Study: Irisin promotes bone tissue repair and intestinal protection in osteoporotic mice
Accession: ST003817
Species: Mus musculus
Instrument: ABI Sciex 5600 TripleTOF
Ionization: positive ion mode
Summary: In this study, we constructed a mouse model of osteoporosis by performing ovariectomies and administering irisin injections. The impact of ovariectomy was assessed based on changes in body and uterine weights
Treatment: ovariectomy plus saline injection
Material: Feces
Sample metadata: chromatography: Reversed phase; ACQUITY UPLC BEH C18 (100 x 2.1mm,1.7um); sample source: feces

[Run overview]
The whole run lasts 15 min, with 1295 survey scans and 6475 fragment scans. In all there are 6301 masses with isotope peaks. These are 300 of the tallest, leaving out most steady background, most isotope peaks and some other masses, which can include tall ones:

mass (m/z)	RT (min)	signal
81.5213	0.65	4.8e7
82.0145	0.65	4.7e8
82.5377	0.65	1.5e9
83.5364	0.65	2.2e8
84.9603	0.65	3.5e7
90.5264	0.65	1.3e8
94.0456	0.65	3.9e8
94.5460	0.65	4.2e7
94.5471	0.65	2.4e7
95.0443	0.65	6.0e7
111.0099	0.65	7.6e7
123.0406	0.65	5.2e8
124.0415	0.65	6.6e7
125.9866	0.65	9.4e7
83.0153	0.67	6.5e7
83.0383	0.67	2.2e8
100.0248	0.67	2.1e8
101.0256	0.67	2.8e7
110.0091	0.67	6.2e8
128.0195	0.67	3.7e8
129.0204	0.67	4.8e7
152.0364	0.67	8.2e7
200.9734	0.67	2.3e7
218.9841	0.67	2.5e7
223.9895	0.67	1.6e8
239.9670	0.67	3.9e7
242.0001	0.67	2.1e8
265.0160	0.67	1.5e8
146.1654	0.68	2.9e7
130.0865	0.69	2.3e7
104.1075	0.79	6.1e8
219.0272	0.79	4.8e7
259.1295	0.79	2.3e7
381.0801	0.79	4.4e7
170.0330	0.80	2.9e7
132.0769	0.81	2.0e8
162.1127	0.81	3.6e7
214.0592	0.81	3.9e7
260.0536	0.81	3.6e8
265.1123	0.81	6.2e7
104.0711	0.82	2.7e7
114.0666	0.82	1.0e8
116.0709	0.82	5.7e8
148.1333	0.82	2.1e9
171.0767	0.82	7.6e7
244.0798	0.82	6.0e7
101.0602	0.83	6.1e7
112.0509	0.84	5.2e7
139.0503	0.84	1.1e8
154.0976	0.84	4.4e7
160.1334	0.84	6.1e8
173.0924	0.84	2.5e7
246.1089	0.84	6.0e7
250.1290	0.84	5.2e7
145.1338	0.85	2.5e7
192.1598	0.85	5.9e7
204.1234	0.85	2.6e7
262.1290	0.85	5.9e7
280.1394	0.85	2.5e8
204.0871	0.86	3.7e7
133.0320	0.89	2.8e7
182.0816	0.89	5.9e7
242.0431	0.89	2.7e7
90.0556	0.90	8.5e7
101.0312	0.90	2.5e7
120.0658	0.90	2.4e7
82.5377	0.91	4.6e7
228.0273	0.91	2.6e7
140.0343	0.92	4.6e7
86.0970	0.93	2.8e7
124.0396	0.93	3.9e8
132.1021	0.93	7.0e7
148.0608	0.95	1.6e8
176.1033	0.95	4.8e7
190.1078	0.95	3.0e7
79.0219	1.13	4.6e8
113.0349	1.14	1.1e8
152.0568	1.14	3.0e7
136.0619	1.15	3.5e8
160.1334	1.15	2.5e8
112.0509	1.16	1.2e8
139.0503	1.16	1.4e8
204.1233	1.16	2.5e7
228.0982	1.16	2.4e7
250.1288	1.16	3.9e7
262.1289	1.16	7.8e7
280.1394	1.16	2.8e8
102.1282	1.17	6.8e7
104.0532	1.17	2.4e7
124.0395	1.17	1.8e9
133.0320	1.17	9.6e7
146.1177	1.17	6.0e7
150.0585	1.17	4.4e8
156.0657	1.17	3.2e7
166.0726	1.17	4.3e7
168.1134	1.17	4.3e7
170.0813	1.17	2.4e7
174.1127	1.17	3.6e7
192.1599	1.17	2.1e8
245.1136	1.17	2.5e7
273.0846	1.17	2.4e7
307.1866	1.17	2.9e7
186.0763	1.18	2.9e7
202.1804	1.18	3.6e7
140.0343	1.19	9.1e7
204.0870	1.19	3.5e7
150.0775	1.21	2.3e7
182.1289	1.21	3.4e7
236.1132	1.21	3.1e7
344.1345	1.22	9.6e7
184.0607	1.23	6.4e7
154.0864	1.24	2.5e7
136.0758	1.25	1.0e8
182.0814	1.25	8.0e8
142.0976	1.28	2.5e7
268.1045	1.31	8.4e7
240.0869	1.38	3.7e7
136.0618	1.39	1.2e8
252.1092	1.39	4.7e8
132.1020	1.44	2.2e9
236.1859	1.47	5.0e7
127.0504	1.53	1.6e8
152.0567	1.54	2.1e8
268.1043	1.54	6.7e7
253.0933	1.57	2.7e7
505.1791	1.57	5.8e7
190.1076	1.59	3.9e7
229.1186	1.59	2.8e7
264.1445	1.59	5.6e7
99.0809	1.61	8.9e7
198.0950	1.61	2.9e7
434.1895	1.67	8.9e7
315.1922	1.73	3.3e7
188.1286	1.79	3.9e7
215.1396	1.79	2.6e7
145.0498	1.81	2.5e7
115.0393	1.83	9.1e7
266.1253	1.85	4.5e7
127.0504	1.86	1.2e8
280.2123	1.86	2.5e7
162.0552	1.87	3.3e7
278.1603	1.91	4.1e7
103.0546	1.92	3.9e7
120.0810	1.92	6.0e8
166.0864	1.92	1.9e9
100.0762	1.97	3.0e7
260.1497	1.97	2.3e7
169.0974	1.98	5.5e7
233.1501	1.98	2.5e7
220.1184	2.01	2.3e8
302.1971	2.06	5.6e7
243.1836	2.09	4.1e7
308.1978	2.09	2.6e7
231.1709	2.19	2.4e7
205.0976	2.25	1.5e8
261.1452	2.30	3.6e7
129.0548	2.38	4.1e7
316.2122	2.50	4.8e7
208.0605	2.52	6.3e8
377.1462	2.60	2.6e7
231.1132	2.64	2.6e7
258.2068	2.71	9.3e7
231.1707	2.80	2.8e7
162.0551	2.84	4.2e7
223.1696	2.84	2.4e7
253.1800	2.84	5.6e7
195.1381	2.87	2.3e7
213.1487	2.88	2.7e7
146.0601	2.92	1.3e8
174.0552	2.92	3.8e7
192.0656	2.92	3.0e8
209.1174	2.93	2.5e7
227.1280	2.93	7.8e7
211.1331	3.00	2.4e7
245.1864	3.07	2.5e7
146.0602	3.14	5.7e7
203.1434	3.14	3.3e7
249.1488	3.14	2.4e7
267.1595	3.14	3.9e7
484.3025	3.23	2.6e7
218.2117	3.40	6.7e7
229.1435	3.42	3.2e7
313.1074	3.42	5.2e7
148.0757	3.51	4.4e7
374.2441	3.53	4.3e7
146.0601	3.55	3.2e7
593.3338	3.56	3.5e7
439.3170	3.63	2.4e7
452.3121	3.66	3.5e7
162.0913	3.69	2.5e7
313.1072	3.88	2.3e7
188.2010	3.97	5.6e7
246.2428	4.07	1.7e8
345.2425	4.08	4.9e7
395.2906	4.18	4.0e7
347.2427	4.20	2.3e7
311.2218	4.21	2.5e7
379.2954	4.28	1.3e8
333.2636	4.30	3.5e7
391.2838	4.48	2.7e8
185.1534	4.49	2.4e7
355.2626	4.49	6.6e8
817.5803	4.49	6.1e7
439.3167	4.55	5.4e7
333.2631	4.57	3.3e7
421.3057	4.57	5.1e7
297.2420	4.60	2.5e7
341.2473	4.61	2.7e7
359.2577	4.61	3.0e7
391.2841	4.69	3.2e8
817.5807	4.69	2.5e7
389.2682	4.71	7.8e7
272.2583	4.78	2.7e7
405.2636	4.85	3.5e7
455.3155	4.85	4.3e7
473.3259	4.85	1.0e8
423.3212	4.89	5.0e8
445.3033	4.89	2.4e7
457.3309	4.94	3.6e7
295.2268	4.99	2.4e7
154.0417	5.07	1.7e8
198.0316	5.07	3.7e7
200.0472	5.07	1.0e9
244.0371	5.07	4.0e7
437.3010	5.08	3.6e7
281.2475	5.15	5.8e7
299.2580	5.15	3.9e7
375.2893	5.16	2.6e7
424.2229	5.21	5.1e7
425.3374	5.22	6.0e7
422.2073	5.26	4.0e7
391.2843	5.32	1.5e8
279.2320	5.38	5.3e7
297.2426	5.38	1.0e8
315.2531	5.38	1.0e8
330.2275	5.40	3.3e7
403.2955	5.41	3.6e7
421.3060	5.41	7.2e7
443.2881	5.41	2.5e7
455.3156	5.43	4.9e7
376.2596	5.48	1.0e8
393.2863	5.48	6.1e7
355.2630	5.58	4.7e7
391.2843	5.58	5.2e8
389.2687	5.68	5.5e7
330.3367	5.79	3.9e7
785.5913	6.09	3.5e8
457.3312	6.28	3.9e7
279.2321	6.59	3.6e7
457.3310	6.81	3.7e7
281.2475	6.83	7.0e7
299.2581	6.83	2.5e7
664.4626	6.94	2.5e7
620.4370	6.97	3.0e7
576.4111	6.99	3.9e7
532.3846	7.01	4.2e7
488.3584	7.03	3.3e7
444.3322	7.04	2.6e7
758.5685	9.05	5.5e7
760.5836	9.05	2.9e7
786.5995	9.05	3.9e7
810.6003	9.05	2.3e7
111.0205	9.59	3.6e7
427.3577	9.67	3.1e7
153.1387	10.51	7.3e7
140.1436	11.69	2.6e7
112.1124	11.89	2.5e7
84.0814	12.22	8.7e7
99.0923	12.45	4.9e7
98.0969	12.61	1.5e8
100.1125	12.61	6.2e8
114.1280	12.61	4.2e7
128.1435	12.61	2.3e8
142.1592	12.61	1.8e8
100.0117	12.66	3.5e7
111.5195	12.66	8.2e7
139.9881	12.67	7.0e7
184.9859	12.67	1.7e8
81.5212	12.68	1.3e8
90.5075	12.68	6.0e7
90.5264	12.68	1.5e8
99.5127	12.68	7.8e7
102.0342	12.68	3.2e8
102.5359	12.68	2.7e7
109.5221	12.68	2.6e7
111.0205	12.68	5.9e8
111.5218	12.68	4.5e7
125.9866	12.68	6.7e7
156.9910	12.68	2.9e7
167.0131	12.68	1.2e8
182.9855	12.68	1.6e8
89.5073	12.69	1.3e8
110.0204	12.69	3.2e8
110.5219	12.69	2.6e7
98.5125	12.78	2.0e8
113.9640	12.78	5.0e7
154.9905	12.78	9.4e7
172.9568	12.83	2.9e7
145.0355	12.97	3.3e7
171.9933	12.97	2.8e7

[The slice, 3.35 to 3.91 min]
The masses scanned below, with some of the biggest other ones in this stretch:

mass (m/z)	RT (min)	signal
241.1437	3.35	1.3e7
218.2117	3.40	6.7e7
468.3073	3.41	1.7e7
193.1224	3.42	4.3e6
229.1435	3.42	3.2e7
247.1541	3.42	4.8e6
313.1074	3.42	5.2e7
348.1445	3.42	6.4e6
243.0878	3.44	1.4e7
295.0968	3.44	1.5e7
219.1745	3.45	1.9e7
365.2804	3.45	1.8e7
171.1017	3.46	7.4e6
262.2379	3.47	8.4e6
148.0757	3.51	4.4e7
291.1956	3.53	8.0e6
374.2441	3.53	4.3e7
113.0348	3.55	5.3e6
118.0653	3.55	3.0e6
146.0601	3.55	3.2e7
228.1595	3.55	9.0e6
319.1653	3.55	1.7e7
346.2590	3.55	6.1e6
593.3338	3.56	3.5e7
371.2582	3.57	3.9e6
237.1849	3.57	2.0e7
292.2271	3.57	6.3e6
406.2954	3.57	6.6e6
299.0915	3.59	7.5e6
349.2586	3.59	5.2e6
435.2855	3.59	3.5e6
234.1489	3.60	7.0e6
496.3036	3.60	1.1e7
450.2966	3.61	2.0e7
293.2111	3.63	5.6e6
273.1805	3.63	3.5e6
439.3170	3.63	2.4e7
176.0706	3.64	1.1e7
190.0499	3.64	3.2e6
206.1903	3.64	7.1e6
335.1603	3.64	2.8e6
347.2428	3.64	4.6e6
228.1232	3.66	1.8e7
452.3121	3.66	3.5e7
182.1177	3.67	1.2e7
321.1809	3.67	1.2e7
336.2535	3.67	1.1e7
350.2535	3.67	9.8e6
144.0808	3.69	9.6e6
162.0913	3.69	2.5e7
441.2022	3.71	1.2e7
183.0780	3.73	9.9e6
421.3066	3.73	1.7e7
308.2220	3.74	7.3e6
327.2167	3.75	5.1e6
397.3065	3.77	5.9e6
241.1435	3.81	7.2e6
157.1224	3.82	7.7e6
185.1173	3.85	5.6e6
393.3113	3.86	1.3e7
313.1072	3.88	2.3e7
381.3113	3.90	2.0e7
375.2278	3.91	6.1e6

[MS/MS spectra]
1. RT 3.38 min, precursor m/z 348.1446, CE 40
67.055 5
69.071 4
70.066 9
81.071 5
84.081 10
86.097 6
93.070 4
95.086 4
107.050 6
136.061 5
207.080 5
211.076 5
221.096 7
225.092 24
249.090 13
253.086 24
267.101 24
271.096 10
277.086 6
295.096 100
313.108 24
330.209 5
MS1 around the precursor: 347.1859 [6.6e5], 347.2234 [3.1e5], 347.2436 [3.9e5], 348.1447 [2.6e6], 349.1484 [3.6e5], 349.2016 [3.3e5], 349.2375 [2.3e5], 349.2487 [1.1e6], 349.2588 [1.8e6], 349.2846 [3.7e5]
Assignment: Tentatively O=C(O)CCc1ccc(O)c(-c2cc(CCC(=O)O)ccc2O)c1 (C18H18O6, [M+NH4]+).
Ranked candidates for C18H18O6 [M+NH4]+:
- O=C(O)CCc1ccc(O)c(-c2cc(CCC(=O)O)ccc2O)c1 (64%)
- O=C(O)CCc1ccc(Oc2cc(CCC(=O)O)ccc2O)cc1 (5%)
- none of these (31%)
Peaks:
- 313.108: C18H17O5+ loss of H2O + NH3
- 295.096: C18H15O4+ loss of 2 H2O + NH3
- 277.086: C18H13O3+
- 271.096: C16H15O4+ loss of C2H7NO2
- 267.101: C17H15O3+
- 253.086: C16H13O3+
- 225.092: C15H13O2+
- 221.096: C16H13O+
- 211.076: C14H11O2+
- 107.050: C7H7O+
- 93.070: C7H9+
- 81.071: C6H9+
- 69.071: C5H9+
- 67.055: C5H7+

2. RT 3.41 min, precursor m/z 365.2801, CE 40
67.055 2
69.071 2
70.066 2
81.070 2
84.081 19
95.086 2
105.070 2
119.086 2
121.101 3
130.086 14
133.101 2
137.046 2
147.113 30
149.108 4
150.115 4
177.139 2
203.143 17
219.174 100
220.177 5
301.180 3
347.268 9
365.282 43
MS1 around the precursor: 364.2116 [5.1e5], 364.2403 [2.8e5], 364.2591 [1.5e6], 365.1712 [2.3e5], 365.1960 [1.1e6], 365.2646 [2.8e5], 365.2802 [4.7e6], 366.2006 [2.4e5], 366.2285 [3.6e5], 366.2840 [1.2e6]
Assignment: Likely formula C21H36N2O3 ([M+H]+, ion C21H37N2O3+).

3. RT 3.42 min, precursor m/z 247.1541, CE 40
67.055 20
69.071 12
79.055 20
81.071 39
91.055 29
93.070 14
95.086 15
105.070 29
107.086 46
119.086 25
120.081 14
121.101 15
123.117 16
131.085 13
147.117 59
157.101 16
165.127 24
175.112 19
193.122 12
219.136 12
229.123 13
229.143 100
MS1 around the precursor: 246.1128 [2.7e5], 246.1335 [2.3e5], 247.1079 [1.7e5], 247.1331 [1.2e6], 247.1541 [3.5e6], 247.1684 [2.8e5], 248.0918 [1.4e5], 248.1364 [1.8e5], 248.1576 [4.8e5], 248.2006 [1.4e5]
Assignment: Losses from the precursor: 3 H2O to 193.122. Fragments with one fitting formula: 123.117 C9H15+, 120.081 C8H10N+, 105.070 C8H9+, 95.086 C7H11+, 93.070 C7H9+, 91.055 C7H7+, 81.071 C6H9+, 79.055 C6H7+, 69.071 C5H9+, 67.055 C5H7+. Often a marker: 91.055 (benzyl or tropylium); isomers are possible. Formula: undetermined. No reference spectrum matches.

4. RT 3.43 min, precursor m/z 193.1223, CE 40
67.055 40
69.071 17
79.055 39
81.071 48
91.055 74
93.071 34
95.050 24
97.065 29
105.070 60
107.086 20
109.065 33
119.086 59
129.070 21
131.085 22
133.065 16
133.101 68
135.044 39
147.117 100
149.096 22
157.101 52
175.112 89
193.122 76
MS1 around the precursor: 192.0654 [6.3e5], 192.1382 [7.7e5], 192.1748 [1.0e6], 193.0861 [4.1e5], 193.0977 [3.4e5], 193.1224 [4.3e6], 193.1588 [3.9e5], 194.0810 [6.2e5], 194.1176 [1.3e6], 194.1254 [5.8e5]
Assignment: The ion is C12H17O2+.
Peaks:
- 193.122: C12H17O2+ (precursor)
- 175.112: C12H15O+ loss of H2O
- 157.101: C12H13+ loss of 2 H2O
- 149.096: C10H13O+ loss of C2H4O
- 147.117: C11H15+ loss of CH2O2
- 135.044: C8H7O2+ loss of C4H10
- 133.101: C10H13+ loss of C2H4O2
- 133.065: C9H9O+ loss of C3H8O
- 131.085: C10H11+ loss of C2H6O2
- 129.070: C10H9+
- 119.086: C9H11+ loss of C3H6O2
- 109.065: C7H9O+ loss of C5H8O
- 107.086: C8H11+ loss of C4H6O2
- 105.070: C8H9+ loss of C4H8O2
- 97.065: C6H9O+ loss of C6H8O
- 95.050: C6H7O+ loss of C6H10O
- 93.071: C7H9+
- 91.055: C7H7+
- 81.071: C6H9+
- 79.055: C6H7+
- 69.071: C5H9+
- 67.055: C5H7+

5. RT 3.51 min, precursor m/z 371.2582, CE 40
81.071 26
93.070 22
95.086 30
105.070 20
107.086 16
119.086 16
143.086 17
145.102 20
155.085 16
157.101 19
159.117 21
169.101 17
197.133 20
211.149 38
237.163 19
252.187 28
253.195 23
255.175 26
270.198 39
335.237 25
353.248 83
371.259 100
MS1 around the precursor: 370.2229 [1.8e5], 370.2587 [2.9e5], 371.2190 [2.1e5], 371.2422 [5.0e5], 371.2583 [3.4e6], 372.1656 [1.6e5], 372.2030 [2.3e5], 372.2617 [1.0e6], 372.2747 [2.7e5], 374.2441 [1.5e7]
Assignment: Losses from the precursor: H2O to 353.248, 2 H2O to 335.237. Fragments with one fitting formula: 157.101 C12H13+, 155.085 C12H11+, 145.102 C11H13+, 143.086 C11H11+, 119.086 C9H11+, 107.086 C8H11+, 105.070 C8H9+, 95.086 C7H11+, 93.070 C7H9+, 81.071 C6H9+. Formula: undetermined. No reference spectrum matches.

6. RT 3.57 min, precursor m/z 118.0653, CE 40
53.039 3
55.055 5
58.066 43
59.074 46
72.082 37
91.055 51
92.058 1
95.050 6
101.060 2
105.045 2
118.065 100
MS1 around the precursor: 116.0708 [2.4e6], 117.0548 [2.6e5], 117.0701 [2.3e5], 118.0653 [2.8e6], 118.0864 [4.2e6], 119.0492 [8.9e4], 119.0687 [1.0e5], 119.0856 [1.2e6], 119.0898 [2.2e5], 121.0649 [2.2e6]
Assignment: The ion is C8H8N+. The spectrum may be mixed.

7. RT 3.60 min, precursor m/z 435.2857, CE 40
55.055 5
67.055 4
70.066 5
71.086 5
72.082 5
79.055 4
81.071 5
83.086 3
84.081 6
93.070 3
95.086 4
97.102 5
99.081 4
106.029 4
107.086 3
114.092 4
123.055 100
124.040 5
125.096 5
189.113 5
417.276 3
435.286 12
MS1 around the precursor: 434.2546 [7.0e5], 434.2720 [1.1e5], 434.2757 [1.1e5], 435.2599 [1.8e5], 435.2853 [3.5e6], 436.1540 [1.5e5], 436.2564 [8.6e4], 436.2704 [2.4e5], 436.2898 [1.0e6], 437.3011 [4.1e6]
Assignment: Fragments with one fitting formula: 97.102 C7H13+, 84.081 C5H10N+, 81.071 C6H9+, 71.086 C5H11+. Formula: undetermined. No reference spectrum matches.

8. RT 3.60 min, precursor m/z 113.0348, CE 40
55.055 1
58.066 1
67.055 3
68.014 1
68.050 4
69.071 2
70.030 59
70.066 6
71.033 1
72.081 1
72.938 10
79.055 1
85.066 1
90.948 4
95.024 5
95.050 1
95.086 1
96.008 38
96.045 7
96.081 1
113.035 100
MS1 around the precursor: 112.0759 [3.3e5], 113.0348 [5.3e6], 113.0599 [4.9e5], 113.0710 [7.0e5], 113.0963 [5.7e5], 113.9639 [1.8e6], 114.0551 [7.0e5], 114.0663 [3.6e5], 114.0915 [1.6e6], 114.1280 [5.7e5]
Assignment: [M+H]+ of Uracil (C4H4N2O2); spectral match. O=c1cc[nH]c(=O)[nH]1. Compound class: Organoheterocyclic compounds / Diazines.
Peaks:
- 113.035: C4H5N2O2+ (precursor)
- 96.008: C4H2NO2+ loss of NH3
- 95.024: C4H3N2O+ loss of H2O
- 70.030: C3H4NO+ loss of HNCO
- 68.014: C3H2NO+ loss of CH3NO

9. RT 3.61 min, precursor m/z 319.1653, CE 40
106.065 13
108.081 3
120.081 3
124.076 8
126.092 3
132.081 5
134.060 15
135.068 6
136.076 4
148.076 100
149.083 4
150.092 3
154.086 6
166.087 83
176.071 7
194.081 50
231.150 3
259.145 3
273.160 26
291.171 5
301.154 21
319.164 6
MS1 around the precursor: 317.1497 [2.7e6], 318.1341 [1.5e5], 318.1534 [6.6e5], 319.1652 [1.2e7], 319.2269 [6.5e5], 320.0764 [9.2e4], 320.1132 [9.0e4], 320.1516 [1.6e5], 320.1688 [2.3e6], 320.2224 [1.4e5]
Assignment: Likely formula C17H22N2O4 ([M+H]+, ion C17H23N2O4+).
Peaks:
- 319.164: C17H23N2O4+ (precursor)
- 301.154: C17H21N2O3+ loss of H2O
- 291.171: C16H23N2O3+ loss of CO
- 273.160: C16H21N2O2+ loss of CH2O2
- 194.081: C10H12NO3+
- 176.071: C10H10NO2+
- 166.087: C9H12NO2+
- 154.086: C8H12NO2+
- 148.076: C9H10NO+
- 134.060: C8H8NO+
- 132.081: C9H10N+
- 124.076: C7H10NO+
- 106.065: C7H8N+

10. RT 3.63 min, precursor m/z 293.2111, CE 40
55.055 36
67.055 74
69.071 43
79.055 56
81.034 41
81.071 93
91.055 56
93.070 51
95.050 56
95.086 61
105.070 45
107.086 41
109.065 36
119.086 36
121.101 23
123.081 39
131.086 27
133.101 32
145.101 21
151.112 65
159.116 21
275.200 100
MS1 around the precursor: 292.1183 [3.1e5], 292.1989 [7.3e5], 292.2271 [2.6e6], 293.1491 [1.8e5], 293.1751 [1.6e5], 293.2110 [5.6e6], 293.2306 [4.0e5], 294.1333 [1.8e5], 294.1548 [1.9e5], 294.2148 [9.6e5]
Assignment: Fragments with one fitting formula: 145.101 C11H13+, 133.101 C10H13+, 131.086 C10H11+, 123.081 C8H11O+, 121.101 C9H13+, 119.086 C9H11+, 107.086 C8H11+, 105.070 C8H9+, 95.086 C7H11+, 95.050 C6H7O+, 93.070 C7H9+, 91.055 C7H7+, 81.071 C6H9+, 81.034 C5H5O+, 79.055 C6H7+, 69.071 C5H9+, 67.055 C5H7+, 55.055 C4H7+. Often a marker: 91.055 (benzyl or tropylium); isomers are possible. Formula: undetermined. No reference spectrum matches.

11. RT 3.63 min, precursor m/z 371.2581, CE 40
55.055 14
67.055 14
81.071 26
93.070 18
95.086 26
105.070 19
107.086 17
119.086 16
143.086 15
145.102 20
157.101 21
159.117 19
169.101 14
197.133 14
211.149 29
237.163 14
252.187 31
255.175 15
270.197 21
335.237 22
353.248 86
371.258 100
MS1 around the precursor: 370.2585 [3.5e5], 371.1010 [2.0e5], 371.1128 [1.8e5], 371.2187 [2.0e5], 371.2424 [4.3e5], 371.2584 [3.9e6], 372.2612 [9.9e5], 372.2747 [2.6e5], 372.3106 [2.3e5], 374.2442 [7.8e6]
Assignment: Losses from the precursor: H2O to 353.248, 2 H2O to 335.237. Fragments with one fitting formula: 157.101 C12H13+, 145.102 C11H13+, 143.086 C11H11+, 119.086 C9H11+, 107.086 C8H11+, 105.070 C8H9+, 95.086 C7H11+, 93.070 C7H9+, 81.071 C6H9+, 67.055 C5H7+, 55.055 C4H7+. Formula: undetermined. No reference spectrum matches.

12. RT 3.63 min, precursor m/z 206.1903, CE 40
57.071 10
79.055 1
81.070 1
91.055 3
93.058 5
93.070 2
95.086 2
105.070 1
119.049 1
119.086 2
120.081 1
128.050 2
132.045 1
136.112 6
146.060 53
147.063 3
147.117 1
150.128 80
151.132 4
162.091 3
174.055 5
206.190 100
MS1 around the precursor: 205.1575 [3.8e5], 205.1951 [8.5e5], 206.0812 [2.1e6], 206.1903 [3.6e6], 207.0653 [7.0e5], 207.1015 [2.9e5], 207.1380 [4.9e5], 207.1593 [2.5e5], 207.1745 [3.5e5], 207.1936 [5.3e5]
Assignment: Likely formula C14H23N ([M+H]+, ion C14H24N+).
Peaks:
- 206.190: C14H24N+ (precursor)
- 150.128: C10H16N+ loss of C4H8
- 136.112: C9H14N+ loss of C5H10
- 57.071: C4H9+

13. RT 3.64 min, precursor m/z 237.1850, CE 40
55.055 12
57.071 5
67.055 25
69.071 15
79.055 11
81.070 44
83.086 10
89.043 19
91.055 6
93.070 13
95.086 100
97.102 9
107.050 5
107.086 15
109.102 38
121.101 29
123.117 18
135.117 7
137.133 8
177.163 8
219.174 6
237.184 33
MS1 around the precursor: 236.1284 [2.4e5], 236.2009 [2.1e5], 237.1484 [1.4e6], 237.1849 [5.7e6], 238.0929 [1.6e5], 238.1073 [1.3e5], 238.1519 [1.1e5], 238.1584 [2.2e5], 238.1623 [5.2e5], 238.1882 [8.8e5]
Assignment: Likely formula C15H24O2 ([M+H]+, ion C15H25O2+).
Peaks:
- 237.184: C15H25O2+ (precursor)
- 219.174: C15H23O+ loss of H2O
- 137.133: C10H17+
- 135.117: C10H15+
- 123.117: C9H15+
- 121.101: C9H13+
- 109.102: C8H13+
- 107.086: C8H11+
- 107.050: C7H7O+
- 97.102: C7H13+
- 95.086: C7H11+
- 93.070: C7H9+
- 91.055: C7H7+
- 83.086: C6H11+
- 81.070: C6H9+
- 79.055: C6H7+
- 69.071: C5H9+
- 67.055: C5H7+
- 57.071: C4H9+
- 55.055: C4H7+

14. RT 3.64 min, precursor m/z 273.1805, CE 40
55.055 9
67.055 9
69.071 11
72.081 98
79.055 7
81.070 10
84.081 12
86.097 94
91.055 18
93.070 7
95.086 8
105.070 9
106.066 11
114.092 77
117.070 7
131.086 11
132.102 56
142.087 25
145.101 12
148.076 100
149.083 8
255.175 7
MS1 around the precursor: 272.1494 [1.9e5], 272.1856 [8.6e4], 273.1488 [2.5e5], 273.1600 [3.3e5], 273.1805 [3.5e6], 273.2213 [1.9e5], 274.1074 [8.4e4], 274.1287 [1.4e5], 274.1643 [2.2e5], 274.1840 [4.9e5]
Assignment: Likely formula C13H24N2O4 ([M+H]+, ion C13H25N2O4+). Likely class: Carboxylic acids and derivatives.
Peaks:
- 148.076: C9H10NO+
- 145.101: C11H13+
- 142.087: C7H12NO2+
- 132.102: C6H14NO2+
- 131.086: C10H11+
- 117.070: C9H9+
- 114.092: C6H12NO+
- 106.066: C7H8N+
- 105.070: C8H9+
- 95.086: C7H11+
- 93.070: C7H9+
- 91.055: C7H7+
- 86.097: C5H12N+
- 84.081: C5H10N+
- 81.070: C6H9+
- 79.055: C6H7+
- 72.081: C4H10N+
- 69.071: C5H9+
- 67.055: C5H7+
- 55.055: C4H7+

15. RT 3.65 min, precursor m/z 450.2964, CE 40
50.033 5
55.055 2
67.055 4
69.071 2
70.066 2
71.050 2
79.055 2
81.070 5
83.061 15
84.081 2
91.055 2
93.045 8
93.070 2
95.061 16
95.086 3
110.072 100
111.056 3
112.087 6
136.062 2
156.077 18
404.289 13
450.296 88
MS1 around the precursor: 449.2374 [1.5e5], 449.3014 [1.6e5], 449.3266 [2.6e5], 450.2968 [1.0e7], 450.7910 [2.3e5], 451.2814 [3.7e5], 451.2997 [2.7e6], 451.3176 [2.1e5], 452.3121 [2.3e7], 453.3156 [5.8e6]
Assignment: Likely formula C24H39N3O5 ([M+H]+, ion C24H40N3O5+). Likely class: Carboxylic acids and derivatives.
Peaks:
- 450.296: C24H40N3O5+ (precursor)
- 156.077: C6H10N3O2+
- 112.087: C5H10N3+
- 110.072: C5H8N3+
- 95.061: C5H7N2+
- 93.045: C5H5N2+
- 83.061: C4H7N2+
- 81.070: C6H9+
- 67.055: C5H7+

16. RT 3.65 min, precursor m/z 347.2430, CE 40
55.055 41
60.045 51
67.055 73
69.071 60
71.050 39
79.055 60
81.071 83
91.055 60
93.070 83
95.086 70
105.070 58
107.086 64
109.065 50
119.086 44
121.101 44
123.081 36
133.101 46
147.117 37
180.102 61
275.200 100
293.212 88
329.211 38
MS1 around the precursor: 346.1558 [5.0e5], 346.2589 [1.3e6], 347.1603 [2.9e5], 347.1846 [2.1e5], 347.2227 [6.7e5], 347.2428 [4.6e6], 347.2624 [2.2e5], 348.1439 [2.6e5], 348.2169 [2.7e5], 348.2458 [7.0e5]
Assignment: Losses from the precursor: 3 H2O to 293.212. Fragments with one fitting formula: 133.101 C10H13+, 123.081 C8H11O+, 121.101 C9H13+, 119.086 C9H11+, 107.086 C8H11+, 105.070 C8H9+, 95.086 C7H11+, 93.070 C7H9+, 91.055 C7H7+, 81.071 C6H9+, 79.055 C6H7+, 71.050 C4H7O+, 69.071 C5H9+, 67.055 C5H7+, 60.045 C2H6NO+, 55.055 C4H7+. Often a marker: 91.055 (benzyl or tropylium); isomers are possible. Formula: undetermined. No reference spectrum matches.

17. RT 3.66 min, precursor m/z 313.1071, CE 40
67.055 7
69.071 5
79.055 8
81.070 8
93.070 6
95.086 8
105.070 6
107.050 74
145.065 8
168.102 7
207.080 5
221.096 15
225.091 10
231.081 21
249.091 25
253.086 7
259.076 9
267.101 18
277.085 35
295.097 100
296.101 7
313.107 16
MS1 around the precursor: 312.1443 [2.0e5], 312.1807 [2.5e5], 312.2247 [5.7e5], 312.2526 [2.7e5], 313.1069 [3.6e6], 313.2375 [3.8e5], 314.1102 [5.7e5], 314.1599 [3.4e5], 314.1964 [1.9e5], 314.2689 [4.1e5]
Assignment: This mass peaks at the same time as that of scan 1, and together they fit one molecule, C18H18O6, as [M+NH4]+ there and [M+H-H2O]+ here. The ion is then C18H17O5+.
Peaks:
- 313.107: C18H17O5+ (precursor)
- 295.097: C18H15O4+ loss of H2O
- 267.101: C17H15O3+ loss of CH2O2
- 259.076: C18H11O2+ loss of 3 H2O
- 253.086: C16H13O3+ loss of C2H4O2
- 231.081: C17H11O+
- 225.091: C15H13O2+ loss of C3H4O3
- 221.096: C16H13O+ loss of C2H4O4
- 207.080: C15H11O+
- 145.065: C10H9O+
- 107.050: C7H7O+
- 105.070: C8H9+
- 95.086: C7H11+
- 93.070: C7H9+
- 81.070: C6H9+
- 79.055: C6H7+
- 69.071: C5H9+
- 67.055: C5H7+

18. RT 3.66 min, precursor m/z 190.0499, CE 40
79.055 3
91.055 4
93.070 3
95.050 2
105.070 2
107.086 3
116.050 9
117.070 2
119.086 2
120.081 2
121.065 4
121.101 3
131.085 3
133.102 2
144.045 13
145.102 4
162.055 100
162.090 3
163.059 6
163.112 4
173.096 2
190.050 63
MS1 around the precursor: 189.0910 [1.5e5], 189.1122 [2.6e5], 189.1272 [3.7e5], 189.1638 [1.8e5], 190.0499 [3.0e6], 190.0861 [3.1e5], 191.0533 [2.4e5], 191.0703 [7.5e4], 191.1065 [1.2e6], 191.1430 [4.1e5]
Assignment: The ion is C10H8NO3+. This ion alone may not settle the call.
Peaks:
- 190.050: C10H8NO3+ (precursor)
- 162.055: C9H8NO2+ loss of CO
- 144.045: C9H6NO+ loss of CH2O2
- 116.050: C8H6N+ loss of C2H2O3
- 91.055: C7H7+ loss of C3HNO3

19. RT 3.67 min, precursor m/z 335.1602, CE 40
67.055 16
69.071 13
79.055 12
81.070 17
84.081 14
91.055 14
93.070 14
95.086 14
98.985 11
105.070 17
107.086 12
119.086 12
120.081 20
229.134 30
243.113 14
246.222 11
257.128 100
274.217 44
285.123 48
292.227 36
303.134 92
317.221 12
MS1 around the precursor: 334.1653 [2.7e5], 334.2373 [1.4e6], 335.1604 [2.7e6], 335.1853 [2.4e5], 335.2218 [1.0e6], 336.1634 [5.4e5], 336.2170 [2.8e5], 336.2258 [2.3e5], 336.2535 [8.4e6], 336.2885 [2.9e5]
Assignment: Tentative composition C17H23N2O5+.
Ranked candidates for C17H22N2O5 [M+H]+:
- COC(=O)C1CCOC1C1CCN(c2cccc(C(=O)O)n2)CC1 (20%)
- none of these (80%)
Peaks:
- 303.134: C16H19N2O4+ loss of CH4O
- 285.123: C16H17N2O3+
- 257.128: C15H17N2O2+ loss of C2H6O3
- 243.113: C14H15N2O2+ loss of C3H8O3
- 229.134: C14H17N2O+
- 120.081: C8H10N+
- 119.086: C9H11+
- 107.086: C8H11+
- 105.070: C8H9+
- 95.086: C7H11+
- 93.070: C7H9+
- 91.055: C7H7+
- 84.081: C5H10N+
- 81.070: C6H9+
- 79.055: C6H7+
- 69.071: C5H9+
- 67.055: C5H7+

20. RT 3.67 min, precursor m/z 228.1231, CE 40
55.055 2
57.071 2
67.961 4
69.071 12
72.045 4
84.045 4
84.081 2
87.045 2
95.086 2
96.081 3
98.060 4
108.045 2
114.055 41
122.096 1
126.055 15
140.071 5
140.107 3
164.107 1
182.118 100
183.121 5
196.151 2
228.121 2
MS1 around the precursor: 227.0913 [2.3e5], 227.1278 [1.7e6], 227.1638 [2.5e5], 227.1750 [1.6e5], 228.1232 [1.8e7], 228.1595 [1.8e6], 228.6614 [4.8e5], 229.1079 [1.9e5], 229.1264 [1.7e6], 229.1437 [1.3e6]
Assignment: Likely formula C11H17NO4 ([M+H]+, ion C11H18NO4+). Likely class: Carboxylic acids and derivatives.
Ranked candidates for C11H17NO4 [M+H]+:
- 2-(2,6-dioxopiperidin-1-yl)-4-methylpentanoic acid, CC(C)CC(C(=O)O)N1C(=O)CCCC1=O (15%)
- 2-(2,6-dioxopiperidin-1-yl)-3-methylpentanoic acid, CCC(C)C(C(=O)O)N1C(=O)CCCC1=O (14%)
- 2-(2,6-dioxopiperidin-1-yl)hexanoic acid, CCCCC(C(=O)O)N1C(=O)CCCC1=O (8%)
- none of these (63%)
Peaks:
- 182.118: C10H16NO2+ loss of CH2O2
- 140.071: C7H10NO2+ loss of C4H8O2
- 126.055: C6H8NO2+
- 114.055: C5H8NO2+
- 84.045: C4H6NO+
- 69.071: C5H9+

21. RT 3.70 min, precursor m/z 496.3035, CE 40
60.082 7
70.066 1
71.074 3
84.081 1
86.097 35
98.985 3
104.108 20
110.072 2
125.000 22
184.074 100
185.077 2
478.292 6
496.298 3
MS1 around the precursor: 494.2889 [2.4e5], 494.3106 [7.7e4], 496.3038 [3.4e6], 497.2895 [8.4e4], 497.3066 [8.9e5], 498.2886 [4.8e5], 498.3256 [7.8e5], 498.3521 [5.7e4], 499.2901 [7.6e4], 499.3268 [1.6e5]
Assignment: Lipid PC 15:0 (C23H46NO8P, [M+H]+); chains and positions are not fixed.
Peaks:
- 184.074: C5H15NO4P+
- 125.000: C2H6O4P+
- 104.108: C5H14NO+
- 86.097: C5H12N+
- 60.082: C3H10N+

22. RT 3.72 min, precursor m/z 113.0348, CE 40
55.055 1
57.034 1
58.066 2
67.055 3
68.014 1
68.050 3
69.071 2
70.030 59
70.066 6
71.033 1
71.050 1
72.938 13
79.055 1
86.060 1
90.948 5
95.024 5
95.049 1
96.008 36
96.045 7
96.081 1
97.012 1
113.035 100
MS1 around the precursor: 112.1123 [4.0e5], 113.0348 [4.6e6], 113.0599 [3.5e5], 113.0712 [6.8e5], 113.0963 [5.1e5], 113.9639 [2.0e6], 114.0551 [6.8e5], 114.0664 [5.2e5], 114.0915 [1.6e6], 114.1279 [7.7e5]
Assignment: Uracil, C4H4N2O2, [M+H]+, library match (level 2). SMILES O=c1cc[nH]c(=O)[nH]1. Belongs to Diazines.
Peaks:
- 113.035: C4H5N2O2+ (precursor)
- 96.008: C4H2NO2+ loss of NH3
- 95.024: C4H3N2O+ loss of H2O
- 70.030: C3H4NO+ loss of HNCO
- 68.014: C3H2NO+ loss of CH3NO

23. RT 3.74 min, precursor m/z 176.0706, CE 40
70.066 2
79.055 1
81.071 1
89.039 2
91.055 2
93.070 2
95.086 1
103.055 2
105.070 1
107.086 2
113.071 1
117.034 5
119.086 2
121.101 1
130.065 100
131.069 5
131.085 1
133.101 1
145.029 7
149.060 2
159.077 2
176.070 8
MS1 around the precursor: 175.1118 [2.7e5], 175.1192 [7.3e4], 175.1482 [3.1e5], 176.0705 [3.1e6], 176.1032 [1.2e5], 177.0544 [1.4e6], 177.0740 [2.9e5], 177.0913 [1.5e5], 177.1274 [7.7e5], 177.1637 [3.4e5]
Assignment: [M+H]+ of C10H9NO2, probably Indole-3-acetic acid, O=C(O)Cc1c[nH]c2ccccc12. Likely class: Indoles and derivatives.
Ranked candidates for C10H9NO2 [M+H]+:
- Indole-3-acetic acid, O=C(O)Cc1c[nH]c2ccccc12 (75%)
- none of these (25%)
Peaks:
- 176.070: C10H10NO2+ (precursor)
- 145.029: C9H5O2+ loss of CH5N
- 130.065: C9H8N+ indolylmethyl (quinolinium)
- 117.034: C8H5O+ loss of C2H5NO

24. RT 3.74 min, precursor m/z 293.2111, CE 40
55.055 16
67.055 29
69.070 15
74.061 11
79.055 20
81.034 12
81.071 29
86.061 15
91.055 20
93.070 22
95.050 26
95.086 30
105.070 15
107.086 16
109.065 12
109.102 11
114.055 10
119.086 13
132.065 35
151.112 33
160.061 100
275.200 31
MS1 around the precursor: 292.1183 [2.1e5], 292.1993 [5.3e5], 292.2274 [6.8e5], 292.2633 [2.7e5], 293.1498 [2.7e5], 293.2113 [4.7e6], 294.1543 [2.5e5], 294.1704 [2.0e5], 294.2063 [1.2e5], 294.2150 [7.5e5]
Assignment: Fragments with one fitting formula: 119.086 C9H11+, 109.102 C8H13+, 107.086 C8H11+, 105.070 C8H9+, 95.086 C7H11+, 95.050 C6H7O+, 93.070 C7H9+, 91.055 C7H7+, 86.061 C4H8NO+, 81.071 C6H9+, 81.034 C5H5O+, 79.055 C6H7+, 74.061 C3H8NO+, 69.070 C5H9+, 67.055 C5H7+, 55.055 C4H7+. Often a marker: 91.055 (benzyl or tropylium); isomers are possible. Formula: undetermined. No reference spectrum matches.

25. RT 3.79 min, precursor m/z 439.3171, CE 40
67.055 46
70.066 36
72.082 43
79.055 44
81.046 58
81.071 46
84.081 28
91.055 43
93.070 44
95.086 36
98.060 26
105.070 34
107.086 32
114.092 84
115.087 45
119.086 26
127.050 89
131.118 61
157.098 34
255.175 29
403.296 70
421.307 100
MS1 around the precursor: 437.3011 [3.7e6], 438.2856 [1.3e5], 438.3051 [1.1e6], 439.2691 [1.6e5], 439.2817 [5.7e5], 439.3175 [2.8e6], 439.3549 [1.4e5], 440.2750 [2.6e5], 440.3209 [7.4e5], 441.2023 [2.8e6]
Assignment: Likely formula C24H42N2O5 ([M+H]+, ion C24H43N2O5+).
Peaks:
- 421.307: C24H41N2O4+ loss of H2O
- 403.296: C24H39N2O3+ loss of 2 H2O
- 157.098: C7H13N2O2+
- 131.118: C6H15N2O+
- 127.050: C5H7N2O2+
- 119.086: C9H11+
- 115.087: C5H11N2O+
- 114.092: C6H12NO+
- 107.086: C8H11+
- 105.070: C8H9+
- 98.060: C5H8NO+
- 95.086: C7H11+
- 93.070: C7H9+
- 91.055: C7H7+
- 84.081: C5H10N+
- 81.071: C6H9+
- 81.046: C4H5N2+
- 79.055: C6H7+
- 72.082: C4H10N+
- 70.066: C4H8N+
- 67.055: C5H7+

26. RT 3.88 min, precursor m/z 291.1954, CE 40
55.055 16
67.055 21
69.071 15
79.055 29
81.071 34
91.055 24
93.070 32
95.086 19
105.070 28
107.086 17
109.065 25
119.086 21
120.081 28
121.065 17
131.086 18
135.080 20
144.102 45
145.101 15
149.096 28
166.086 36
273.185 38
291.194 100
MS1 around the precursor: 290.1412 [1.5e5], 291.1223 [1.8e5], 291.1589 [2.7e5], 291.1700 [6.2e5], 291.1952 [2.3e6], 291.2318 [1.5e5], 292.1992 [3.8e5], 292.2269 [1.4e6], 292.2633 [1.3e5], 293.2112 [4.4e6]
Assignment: Losses from the precursor: H2O to 273.185. Fragments with one fitting formula: 145.101 C11H13+, 131.086 C10H11+, 119.086 C9H11+, 107.086 C8H11+, 105.070 C8H9+, 95.086 C7H11+, 93.070 C7H9+, 91.055 C7H7+, 81.071 C6H9+, 79.055 C6H7+, 69.071 C5H9+, 67.055 C5H7+, 55.055 C4H7+. Often a marker: 91.055 (benzyl or tropylium); isomers are possible. Formula: undetermined. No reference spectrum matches.

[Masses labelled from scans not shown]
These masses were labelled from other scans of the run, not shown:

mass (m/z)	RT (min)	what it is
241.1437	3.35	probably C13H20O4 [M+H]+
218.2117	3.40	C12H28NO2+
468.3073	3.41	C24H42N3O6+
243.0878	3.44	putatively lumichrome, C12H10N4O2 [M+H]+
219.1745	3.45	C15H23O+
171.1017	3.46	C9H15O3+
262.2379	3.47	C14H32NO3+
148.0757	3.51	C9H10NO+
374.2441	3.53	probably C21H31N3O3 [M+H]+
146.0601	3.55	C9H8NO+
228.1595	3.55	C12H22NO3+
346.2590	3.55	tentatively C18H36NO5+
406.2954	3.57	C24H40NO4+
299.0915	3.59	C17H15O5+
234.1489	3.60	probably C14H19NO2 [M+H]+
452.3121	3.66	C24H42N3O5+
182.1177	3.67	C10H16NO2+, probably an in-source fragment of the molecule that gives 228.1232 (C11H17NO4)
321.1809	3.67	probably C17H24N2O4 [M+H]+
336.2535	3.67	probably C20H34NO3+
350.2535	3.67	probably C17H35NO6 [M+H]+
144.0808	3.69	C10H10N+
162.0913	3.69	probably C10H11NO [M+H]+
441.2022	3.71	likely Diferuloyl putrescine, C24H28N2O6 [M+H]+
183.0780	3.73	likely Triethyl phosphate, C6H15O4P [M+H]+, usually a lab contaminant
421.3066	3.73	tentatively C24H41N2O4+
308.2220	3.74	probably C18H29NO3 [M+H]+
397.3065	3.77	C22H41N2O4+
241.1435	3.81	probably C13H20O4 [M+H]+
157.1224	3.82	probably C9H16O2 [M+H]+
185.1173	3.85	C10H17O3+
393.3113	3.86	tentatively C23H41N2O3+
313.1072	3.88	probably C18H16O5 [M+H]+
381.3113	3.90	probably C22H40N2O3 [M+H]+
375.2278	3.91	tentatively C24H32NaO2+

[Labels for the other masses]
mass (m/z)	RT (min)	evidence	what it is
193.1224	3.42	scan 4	C12H17O2+
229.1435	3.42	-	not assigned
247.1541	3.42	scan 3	not assigned
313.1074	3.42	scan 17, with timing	probably [M+H-H2O]+ of the molecule that gives 348.1445 (tentatively O=C(O)CCc1ccc(O)c(-c2cc(CCC(=O)O)ccc2O)c1)
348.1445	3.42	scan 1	tentatively O=C(O)CCc1ccc(O)c(-c2cc(CCC(=O)O)ccc2O)c1, C18H18O6 [M+NH4]+
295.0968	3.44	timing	probably [M+H-2H2O]+ of the molecule that gives 348.1445 (tentatively O=C(O)CCc1ccc(O)c(-c2cc(CCC(=O)O)ccc2O)c1)
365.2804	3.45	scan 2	probably C21H36N2O3 [M+H]+
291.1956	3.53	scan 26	not assigned
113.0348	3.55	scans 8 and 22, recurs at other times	putatively Uracil, C4H4N2O2 [M+H]+ (perhaps background, or a peak's tail)
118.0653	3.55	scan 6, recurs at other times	probably C8H8N+ (the spectrum may be mixed) (perhaps background, or a peak's tail)
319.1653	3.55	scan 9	probably C17H22N2O4 [M+H]+
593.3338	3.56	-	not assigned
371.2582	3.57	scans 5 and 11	not assigned
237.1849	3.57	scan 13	probably C15H24O2 [M+H]+
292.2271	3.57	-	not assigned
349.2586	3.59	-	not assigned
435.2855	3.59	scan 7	not assigned
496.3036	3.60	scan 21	PC 15:0, C23H46NO8P [M+H]+
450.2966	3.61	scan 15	probably C24H39N3O5 [M+H]+
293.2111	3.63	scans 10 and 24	not assigned
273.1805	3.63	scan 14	probably C13H24N2O4 [M+H]+
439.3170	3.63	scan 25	probably C24H42N2O5 [M+H]+
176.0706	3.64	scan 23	likely Indole-3-acetic acid, C10H9NO2 [M+H]+
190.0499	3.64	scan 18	probably C10H8NO3+
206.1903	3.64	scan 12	probably C14H23N [M+H]+
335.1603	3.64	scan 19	tentatively C17H23N2O5+
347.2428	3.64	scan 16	not assigned
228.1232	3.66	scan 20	probably C11H17NO4 [M+H]+
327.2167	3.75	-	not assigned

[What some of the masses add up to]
- At 3.42 min, 3 masses probably come from one molecule, tentatively O=C(O)CCc1ccc(O)c(-c2cc(CCC(=O)O)ccc2O)c1 (C18H18O6): 348.1445 [M+NH4]+, 313.1074 [M+H-H2O]+ and 295.0968 [M+H-2H2O]+.
- At 3.66 min, 2 masses probably come from one molecule, C11H17NO4: 228.1232 [M+H]+ and 182.1177 fragment.